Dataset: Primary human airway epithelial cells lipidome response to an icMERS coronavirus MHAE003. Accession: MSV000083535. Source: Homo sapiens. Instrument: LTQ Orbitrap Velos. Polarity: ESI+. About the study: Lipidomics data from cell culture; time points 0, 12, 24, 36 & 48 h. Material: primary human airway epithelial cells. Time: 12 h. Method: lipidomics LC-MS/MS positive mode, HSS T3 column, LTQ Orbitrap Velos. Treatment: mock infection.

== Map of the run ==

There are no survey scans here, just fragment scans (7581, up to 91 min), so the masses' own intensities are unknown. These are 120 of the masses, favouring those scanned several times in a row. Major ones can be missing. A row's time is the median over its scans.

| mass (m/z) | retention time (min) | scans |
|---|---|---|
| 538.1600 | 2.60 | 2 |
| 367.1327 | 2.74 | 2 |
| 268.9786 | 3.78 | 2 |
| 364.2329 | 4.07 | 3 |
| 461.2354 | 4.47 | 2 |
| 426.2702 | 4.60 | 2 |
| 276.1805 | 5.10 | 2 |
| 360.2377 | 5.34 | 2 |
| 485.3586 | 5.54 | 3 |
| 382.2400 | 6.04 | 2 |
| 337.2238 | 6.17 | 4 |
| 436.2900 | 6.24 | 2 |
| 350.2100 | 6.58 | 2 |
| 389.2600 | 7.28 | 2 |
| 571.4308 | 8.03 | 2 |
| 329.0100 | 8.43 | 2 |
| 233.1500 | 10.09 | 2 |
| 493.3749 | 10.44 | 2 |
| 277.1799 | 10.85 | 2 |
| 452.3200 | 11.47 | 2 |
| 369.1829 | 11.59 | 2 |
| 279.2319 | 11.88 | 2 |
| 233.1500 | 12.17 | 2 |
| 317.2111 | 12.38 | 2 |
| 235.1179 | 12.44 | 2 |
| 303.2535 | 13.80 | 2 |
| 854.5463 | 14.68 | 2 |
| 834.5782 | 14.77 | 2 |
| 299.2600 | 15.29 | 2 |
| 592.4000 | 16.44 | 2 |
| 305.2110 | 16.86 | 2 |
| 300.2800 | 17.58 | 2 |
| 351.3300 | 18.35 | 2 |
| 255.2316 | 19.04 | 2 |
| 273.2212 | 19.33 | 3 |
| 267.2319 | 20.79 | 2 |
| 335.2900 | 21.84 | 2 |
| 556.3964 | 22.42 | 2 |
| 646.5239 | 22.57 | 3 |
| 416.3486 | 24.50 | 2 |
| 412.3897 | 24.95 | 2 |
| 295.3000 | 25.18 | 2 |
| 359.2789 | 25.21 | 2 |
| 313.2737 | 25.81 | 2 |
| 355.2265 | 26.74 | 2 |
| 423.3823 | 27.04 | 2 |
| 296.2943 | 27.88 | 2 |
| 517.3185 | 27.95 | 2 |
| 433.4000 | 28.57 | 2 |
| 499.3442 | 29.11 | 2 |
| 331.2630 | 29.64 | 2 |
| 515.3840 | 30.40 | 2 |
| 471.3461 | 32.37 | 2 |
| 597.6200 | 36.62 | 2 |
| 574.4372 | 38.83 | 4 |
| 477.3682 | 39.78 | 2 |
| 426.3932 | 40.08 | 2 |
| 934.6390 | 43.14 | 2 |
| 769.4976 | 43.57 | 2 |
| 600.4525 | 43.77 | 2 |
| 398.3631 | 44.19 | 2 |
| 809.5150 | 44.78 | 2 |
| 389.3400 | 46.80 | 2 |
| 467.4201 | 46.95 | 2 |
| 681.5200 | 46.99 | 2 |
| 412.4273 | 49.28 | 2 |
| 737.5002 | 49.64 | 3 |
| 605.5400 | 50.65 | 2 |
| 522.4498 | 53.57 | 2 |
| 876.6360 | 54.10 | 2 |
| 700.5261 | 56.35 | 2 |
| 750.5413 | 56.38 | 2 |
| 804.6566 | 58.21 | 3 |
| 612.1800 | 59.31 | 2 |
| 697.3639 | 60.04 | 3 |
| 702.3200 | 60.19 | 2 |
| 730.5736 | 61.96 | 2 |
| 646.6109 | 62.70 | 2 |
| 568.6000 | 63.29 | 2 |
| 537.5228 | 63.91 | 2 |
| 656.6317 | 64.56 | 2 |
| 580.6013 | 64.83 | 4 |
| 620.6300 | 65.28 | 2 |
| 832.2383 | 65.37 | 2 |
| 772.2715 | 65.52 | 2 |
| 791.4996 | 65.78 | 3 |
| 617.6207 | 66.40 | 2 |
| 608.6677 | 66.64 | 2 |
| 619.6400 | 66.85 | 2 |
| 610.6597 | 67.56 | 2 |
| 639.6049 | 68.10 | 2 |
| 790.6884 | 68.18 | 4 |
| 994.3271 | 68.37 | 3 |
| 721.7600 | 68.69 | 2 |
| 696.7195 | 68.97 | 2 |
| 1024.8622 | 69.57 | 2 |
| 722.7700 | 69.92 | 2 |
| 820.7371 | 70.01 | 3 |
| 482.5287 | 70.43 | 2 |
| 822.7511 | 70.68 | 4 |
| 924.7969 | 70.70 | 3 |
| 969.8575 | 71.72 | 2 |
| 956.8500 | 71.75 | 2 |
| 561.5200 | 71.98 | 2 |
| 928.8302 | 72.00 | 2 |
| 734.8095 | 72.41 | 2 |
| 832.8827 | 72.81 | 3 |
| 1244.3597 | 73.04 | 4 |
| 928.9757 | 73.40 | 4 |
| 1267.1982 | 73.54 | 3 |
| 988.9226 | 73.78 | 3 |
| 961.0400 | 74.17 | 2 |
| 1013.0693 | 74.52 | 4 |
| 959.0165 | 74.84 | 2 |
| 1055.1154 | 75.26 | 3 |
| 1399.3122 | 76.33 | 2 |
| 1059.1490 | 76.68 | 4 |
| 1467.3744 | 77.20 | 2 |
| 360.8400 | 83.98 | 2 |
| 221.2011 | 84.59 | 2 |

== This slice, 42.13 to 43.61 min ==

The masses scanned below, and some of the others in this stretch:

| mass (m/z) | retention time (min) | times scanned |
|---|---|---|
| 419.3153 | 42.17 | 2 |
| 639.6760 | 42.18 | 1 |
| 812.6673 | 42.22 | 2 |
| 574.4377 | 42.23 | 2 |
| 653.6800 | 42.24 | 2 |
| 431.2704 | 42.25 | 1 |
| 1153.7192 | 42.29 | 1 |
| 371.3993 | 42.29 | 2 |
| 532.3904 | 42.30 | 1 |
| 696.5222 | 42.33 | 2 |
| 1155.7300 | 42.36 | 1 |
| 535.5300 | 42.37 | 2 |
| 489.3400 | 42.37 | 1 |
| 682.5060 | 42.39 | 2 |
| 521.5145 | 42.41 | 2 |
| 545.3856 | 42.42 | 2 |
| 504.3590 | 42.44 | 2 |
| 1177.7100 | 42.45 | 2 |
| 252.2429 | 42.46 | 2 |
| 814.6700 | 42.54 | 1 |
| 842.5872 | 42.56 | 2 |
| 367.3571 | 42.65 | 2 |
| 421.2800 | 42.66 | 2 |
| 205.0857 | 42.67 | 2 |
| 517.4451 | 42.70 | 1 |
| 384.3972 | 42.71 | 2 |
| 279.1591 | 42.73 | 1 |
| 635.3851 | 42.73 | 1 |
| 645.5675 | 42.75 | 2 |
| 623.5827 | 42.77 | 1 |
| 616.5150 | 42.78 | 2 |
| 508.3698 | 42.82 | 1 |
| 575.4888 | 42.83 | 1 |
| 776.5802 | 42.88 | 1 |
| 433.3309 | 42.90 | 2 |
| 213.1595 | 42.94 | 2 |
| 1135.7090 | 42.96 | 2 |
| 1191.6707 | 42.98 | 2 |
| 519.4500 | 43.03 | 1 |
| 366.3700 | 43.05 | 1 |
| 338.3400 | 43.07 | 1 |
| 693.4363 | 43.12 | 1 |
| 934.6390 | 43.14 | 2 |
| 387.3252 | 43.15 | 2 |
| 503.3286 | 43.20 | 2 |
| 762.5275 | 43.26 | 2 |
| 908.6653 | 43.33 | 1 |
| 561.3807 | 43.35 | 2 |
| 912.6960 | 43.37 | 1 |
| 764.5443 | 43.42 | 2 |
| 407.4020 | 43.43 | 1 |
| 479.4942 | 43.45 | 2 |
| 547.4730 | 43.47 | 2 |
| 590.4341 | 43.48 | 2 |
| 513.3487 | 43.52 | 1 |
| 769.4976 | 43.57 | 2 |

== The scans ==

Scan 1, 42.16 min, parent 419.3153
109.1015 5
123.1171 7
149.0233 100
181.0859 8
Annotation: Ion C26H43O4+, likely [M+H]+ of C26H42O4; structure open.
Candidates for C26H42O4 [M+H]+, with the chance of each:
- Diisononyl phthalate, CC(C)CCCCCCOC(=O)c1ccccc1C(=O)OCCCCCCC(C)C 0.07
- Octyl decyl phthalate, CCCCCCCCCCOC(=O)c1ccccc1C(=O)OCCCCCCCC 0.05
- Dinonyl phthalate, CCCCCCCCCOC(=O)c1ccccc1C(=O)OCCCCCCCCC 0.05
- 2-O-butan-2-yl 1-O-tetradecyl benzene-1,2-dicarboxylate, CCCCCCCCCCCCCCOC(=O)c1ccccc1C(=O)OC(C)CC 0.03
- something else 0.80
Peaks:
- m/z 109.1015 C8H13+
- m/z 123.1171 C9H15+
- m/z 149.0233 C8H5O3+
- m/z 181.0859 C10H13O3+

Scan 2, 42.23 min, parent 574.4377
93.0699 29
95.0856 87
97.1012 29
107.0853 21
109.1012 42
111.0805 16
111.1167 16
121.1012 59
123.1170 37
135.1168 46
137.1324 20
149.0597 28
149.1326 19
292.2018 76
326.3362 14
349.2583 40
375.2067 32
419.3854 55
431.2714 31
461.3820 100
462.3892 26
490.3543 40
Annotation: Small ions: 149.1326 C11H17+, 137.1324 C10H17+, 135.1168 C10H15+, 123.1170 C9H15+, 121.1012 C9H13+, 111.1167 C8H15+, 109.1012 C8H13+, 107.0853 C8H11+, 97.1012 C7H13+, 95.0856 C7H11+, 93.0699 C7H9+.

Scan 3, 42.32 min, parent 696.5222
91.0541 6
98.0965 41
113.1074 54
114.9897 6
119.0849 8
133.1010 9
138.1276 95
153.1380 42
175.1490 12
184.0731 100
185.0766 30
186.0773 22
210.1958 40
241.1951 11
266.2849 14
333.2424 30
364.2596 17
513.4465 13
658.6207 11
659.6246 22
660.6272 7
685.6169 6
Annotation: Small ions: 153.1380 C9H17N2+, 138.1276 C9H16N+, 133.1010 C10H13+, 119.0849 C9H11+, 113.1074 C6H13N2+, 98.0965 C6H12N+, 91.0541 C7H7+.

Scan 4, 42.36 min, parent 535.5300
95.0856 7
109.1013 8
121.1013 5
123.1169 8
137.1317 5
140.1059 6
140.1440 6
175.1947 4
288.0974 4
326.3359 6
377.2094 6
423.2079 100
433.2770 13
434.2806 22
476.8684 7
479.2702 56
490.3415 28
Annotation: Small ions: 140.1440 C9H18N+, 123.1169 C9H15+, 121.1013 C9H13+, 109.1013 C8H13+, 95.0856 C7H11+.

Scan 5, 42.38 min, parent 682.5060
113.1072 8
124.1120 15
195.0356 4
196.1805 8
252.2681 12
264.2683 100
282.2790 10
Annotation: Small ions: 124.1120 C8H14N+, 113.1072 C6H13N2+.

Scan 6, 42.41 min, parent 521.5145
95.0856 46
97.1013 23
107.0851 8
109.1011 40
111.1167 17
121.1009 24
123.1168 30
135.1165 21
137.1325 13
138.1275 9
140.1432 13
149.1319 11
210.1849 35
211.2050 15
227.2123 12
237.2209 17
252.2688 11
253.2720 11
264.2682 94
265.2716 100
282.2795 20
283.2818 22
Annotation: Small ions: 149.1319 C11H17+, 140.1432 C9H18N+, 138.1275 C9H16N+, 137.1325 C10H17+, 135.1165 C10H15+, 123.1168 C9H15+, 121.1009 C9H13+, 111.1167 C8H15+, 109.1011 C8H13+, 107.0851 C8H11+, 97.1013 C7H13+, 95.0856 C7H11+.

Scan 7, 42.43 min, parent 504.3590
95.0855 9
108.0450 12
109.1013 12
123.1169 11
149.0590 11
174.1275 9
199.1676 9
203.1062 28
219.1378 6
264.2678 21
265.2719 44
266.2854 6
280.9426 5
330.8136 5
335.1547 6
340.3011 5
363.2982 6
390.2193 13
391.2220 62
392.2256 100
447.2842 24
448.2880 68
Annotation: Ion formula probably C30H51NO3P+. Another ion of the same compound would help confirm this. Some main peaks are unassigned, so the spectrum may be mixed.

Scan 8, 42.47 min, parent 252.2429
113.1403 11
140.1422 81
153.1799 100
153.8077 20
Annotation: Ion formula probably C15H30N3+. This scan alone may not settle the call. Some main peaks are unassigned, so the spectrum may be mixed.

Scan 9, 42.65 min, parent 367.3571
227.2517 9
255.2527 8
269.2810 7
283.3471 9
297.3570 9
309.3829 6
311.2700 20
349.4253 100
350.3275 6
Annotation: Composition C24H47O2+; not identified further. This scan alone may not settle the call. Some main peaks are unassigned, so the spectrum may be mixed.

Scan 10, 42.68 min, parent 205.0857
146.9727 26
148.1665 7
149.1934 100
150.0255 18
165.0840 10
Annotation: Composition C12H13O3+; not identified further. This scan alone may not settle the call. Some main peaks are unassigned, so the spectrum may be mixed.

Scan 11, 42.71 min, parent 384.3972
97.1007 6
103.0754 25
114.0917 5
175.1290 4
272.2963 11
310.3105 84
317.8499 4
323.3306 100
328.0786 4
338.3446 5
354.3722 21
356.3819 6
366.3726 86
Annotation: Small ions: 114.0917 C6H12NO+, 97.1007 C7H13+.

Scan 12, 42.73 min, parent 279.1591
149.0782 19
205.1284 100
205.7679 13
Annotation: Ion formula probably C16H23O4+. Some main peaks are unassigned, so the spectrum may be mixed.

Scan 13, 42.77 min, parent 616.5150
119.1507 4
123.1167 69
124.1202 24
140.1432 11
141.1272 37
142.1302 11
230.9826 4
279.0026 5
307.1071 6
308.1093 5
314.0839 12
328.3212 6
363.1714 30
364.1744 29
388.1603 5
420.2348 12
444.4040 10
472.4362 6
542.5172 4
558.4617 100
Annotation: Ion formula probably C36H66N5O3+. Another ion of the same compound would help confirm this.
Peaks:
- m/z 123.1167 C9H15+
- m/z 140.1432 C9H18N+
- m/z 141.1272 C9H17O+
- m/z 328.3212 C20H42NO2+
- m/z 444.4040 C27H50N5+ (loss of C9H16O3)
- m/z 472.4362 C29H54N5+ (loss of C7H12O3)
- m/z 542.5172 C34H64N5+ (loss of C2H2O3)
- m/z 558.4617 C34H60N3O3+ (loss of C2H6N2)

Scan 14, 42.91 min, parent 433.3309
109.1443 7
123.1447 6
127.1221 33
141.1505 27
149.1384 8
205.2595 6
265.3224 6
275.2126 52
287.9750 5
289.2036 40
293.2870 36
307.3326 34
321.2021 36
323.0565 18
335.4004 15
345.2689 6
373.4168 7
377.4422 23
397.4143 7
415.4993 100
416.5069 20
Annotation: Ion formula probably C27H45O4+. Some main peaks are unassigned, so the spectrum may be mixed.

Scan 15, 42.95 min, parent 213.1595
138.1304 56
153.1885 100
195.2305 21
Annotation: Composition C11H21N2O2+; not identified further. This scan alone may not settle the call. Some main peaks are unassigned, so the spectrum may be mixed.

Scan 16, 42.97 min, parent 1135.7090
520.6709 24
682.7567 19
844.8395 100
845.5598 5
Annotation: Ion formula probably C57H103N2O20+. This scan alone may not settle the call. Some main peaks are unassigned, so the spectrum may be mixed.

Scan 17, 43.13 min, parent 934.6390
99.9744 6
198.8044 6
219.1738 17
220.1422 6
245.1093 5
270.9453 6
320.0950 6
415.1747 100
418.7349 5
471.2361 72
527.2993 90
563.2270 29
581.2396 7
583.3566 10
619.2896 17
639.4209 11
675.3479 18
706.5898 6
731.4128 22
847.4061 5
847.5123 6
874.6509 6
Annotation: Tentatively CC(C)(C)c1cc(CCC(=O)OCC(CO)(COC(=O)CCc2cc(C(C)(C)C)c(O)c(C(C)(C)C)c2)COC(=O)CCc2cc(C(C)(C)C)c(O)c(C(C)(C)C)c2)cc(C(C)(C)C)c1O (C56H84O10, [M+NH4]+).
Candidates for C56H84O10 [M+NH4]+, with the chance of each:
- CC(C)(C)c1cc(CCC(=O)OCC(CO)(COC(=O)CCc2cc(C(C)(C)C)c(O)c(C(C)(C)C)c2)COC(=O)CCc2cc(C(C)(C)C)c(O)c(C(C)(C)C)c2)cc(C(C)(C)C)c1O 0.69
- something else 0.31
Peaks:
- m/z 219.1738 C15H23O+
- m/z 415.1747 C23H27O7+
- m/z 471.2361 C27H35O7+
- m/z 527.2993 C31H43O7+
- m/z 581.2396 C32H37O10+
- m/z 706.5898 C50H76NO+

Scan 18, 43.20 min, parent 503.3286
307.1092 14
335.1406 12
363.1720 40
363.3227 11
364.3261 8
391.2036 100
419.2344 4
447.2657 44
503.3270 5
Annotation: Tentatively bis(2,4-ditert-butylphenyl) ethyl phosphate, CCOP(=O)(Oc1ccc(C(C)(C)C)cc1C(C)(C)C)Oc1ccc(C(C)(C)C)cc1C(C)(C)C (C30H47O4P, [M+H]+).
Candidates for C30H47O4P [M+H]+, with the chance of each:
- bis(2,4-ditert-butylphenyl) ethyl phosphate, CCOP(=O)(Oc1ccc(C(C)(C)C)cc1C(C)(C)C)Oc1ccc(C(C)(C)C)cc1C(C)(C)C 0.64
- something else 0.36
Peaks:
- m/z 307.1092 C16H20O4P+ (loss of C14H28)
- m/z 335.1406 C18H24O4P+ (loss of C12H24)
- m/z 363.1720 C20H28O4P+ (loss of C10H20)
- m/z 391.2036 C22H32O4P+ (loss of C8H16)
- m/z 419.2344 C24H36O4P+ (loss of C6H12)
- m/z 447.2657 C26H40O4P+ (loss of C4H8)
- m/z 503.3270 precursor

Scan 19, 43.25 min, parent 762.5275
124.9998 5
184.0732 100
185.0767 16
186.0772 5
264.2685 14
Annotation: Ion C40H77NO10P+, likely [M+H]+ of C40H76NO10P; structure open. Likely class: Glycerophospholipids.
Peaks:
- m/z 124.9998 C2H6O4P+
- m/z 184.0732 C5H15NO4P+
- m/z 264.2685 C18H34N+

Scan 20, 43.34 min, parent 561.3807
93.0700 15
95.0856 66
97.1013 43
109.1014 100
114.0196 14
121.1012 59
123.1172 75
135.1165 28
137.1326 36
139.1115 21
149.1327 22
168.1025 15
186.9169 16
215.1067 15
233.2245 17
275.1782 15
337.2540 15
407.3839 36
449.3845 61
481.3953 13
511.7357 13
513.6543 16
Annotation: Small ions: 149.1327 C11H17+, 137.1326 C10H17+, 135.1165 C10H15+, 123.1172 C9H15+, 121.1012 C9H13+, 114.0196 C4H4NO3+, 109.1014 C8H13+, 97.1013 C7H13+, 95.0856 C7H11+, 93.0700 C7H9+.

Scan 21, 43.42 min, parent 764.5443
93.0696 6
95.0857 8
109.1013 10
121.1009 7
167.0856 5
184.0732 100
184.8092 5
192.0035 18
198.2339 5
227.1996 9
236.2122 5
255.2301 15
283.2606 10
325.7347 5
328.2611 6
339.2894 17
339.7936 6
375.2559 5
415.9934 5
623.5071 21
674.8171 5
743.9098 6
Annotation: Ion formula probably C40H79NO10P+. Likely class: Glycerophospholipids.
Peaks:
- m/z 93.0696 C7H9+
- m/z 95.0857 C7H11+
- m/z 109.1013 C8H13+
- m/z 121.1009 C9H13+
- m/z 167.0856 C13H11+
- m/z 184.0732 C5H15NO4P+
- m/z 227.1996 C14H27O2+
- m/z 255.2301 C16H31O2+
- m/z 339.2894 C21H39O3+

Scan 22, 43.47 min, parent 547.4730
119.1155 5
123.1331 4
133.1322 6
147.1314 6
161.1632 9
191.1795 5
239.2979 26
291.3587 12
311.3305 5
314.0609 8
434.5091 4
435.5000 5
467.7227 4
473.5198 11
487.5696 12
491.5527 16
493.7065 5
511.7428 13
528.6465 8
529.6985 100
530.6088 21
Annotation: Composition C35H63O4+; not identified further. This scan alone may not settle the call.

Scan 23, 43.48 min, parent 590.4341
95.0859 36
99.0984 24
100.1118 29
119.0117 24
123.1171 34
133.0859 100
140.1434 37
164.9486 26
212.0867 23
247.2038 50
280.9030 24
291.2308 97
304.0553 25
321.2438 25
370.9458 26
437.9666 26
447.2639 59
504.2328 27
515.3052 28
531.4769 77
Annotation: Small ions: 140.1434 C9H18N+, 123.1171 C9H15+, 100.1118 C6H14N+, 95.0859 C7H11+.

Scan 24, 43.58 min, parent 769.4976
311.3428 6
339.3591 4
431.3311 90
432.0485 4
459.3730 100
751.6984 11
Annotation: Ion C40H75NaO10P+, likely [M+Na]+ of C40H75O10P; structure open. Likely class: Glycerophospholipids. Another ion of the same compound would help confirm this.
Peaks:
- m/z 431.3311 C24H48O4P+

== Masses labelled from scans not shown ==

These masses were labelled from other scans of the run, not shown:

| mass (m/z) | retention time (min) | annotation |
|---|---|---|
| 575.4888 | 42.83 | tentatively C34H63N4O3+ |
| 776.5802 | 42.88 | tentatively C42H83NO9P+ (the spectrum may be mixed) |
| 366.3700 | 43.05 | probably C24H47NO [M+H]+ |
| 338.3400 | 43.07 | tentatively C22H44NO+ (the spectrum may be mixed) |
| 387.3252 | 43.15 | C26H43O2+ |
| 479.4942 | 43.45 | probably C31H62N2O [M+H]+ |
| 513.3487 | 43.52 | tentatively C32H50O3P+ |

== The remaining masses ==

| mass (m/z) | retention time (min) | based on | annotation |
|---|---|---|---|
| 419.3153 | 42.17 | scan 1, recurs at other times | probably C26H42O4 [M+H]+ (perhaps background, or a peak's tail) |
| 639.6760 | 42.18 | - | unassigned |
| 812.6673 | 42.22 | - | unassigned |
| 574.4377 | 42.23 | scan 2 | unassigned |
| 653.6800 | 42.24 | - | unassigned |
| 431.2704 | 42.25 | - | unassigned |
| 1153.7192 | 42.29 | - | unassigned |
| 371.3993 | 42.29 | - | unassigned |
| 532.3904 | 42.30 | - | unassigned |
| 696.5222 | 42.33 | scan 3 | unassigned |
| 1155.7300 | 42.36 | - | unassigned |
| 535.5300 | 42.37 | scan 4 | unassigned |
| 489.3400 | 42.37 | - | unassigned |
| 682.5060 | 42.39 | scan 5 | unassigned |
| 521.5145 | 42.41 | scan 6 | unassigned |
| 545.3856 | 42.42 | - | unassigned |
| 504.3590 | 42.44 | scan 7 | tentatively C30H51NO3P+ (the spectrum may be mixed) |
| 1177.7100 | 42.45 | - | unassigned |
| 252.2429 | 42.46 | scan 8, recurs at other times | tentatively C15H30N3+ (the spectrum may be mixed) (perhaps background, or a peak's tail) |
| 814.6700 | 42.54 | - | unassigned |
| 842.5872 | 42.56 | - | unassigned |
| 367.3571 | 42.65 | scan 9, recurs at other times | probably C24H47O2+ (the spectrum may be mixed) (perhaps background, or a peak's tail) |
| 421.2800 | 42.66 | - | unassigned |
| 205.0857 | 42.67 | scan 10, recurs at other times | probably C12H13O3+ (the spectrum may be mixed) (perhaps background, or a peak's tail) |
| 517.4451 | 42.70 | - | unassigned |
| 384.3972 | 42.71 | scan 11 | unassigned |
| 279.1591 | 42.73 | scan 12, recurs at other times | tentatively C16H23O4+ (the spectrum may be mixed) (perhaps background, or a peak's tail) |
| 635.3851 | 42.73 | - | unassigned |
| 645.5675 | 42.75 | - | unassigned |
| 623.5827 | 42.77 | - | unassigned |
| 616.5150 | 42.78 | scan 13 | tentatively C36H66N5O3+ |
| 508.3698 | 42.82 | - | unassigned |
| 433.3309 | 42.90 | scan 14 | tentatively C27H45O4+ (the spectrum may be mixed) |
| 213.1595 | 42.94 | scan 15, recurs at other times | probably C11H21N2O2+ (the spectrum may be mixed) (perhaps background, or a peak's tail) |
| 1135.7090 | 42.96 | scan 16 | tentatively C57H103N2O20+ (the spectrum may be mixed) |
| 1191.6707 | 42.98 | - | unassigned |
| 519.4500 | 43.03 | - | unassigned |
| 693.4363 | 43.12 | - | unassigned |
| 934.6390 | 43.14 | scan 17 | tentatively CC(C)(C)c1cc(CCC(=O)OCC(CO)(COC(=O)CCc2cc(C(C)(C)C)c(O)c(C(C)(C)C)c2)COC(=O)CCc2cc(C(C)(C)C)c(O)c(C(C)(C)C)c2)cc(C(C)(C)C)c1O, C56H84O10 [M+NH4]+, usually a lab contaminant |
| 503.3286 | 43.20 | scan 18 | tentatively bis(2,4-ditert-butylphenyl) ethyl phosphate, C30H47O4P [M+H]+, usually a lab contaminant |
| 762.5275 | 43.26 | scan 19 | probably C40H76NO10P [M+H]+ |
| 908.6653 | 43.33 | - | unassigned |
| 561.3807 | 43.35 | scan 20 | unassigned |
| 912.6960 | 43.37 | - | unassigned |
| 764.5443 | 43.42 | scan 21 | tentatively C40H79NO10P+ |
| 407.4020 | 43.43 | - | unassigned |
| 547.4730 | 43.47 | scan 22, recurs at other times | probably C35H63O4+ (perhaps background, or a peak's tail) |
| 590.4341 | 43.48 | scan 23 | unassigned |
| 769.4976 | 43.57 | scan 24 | probably C40H75O10P [M+Na]+ |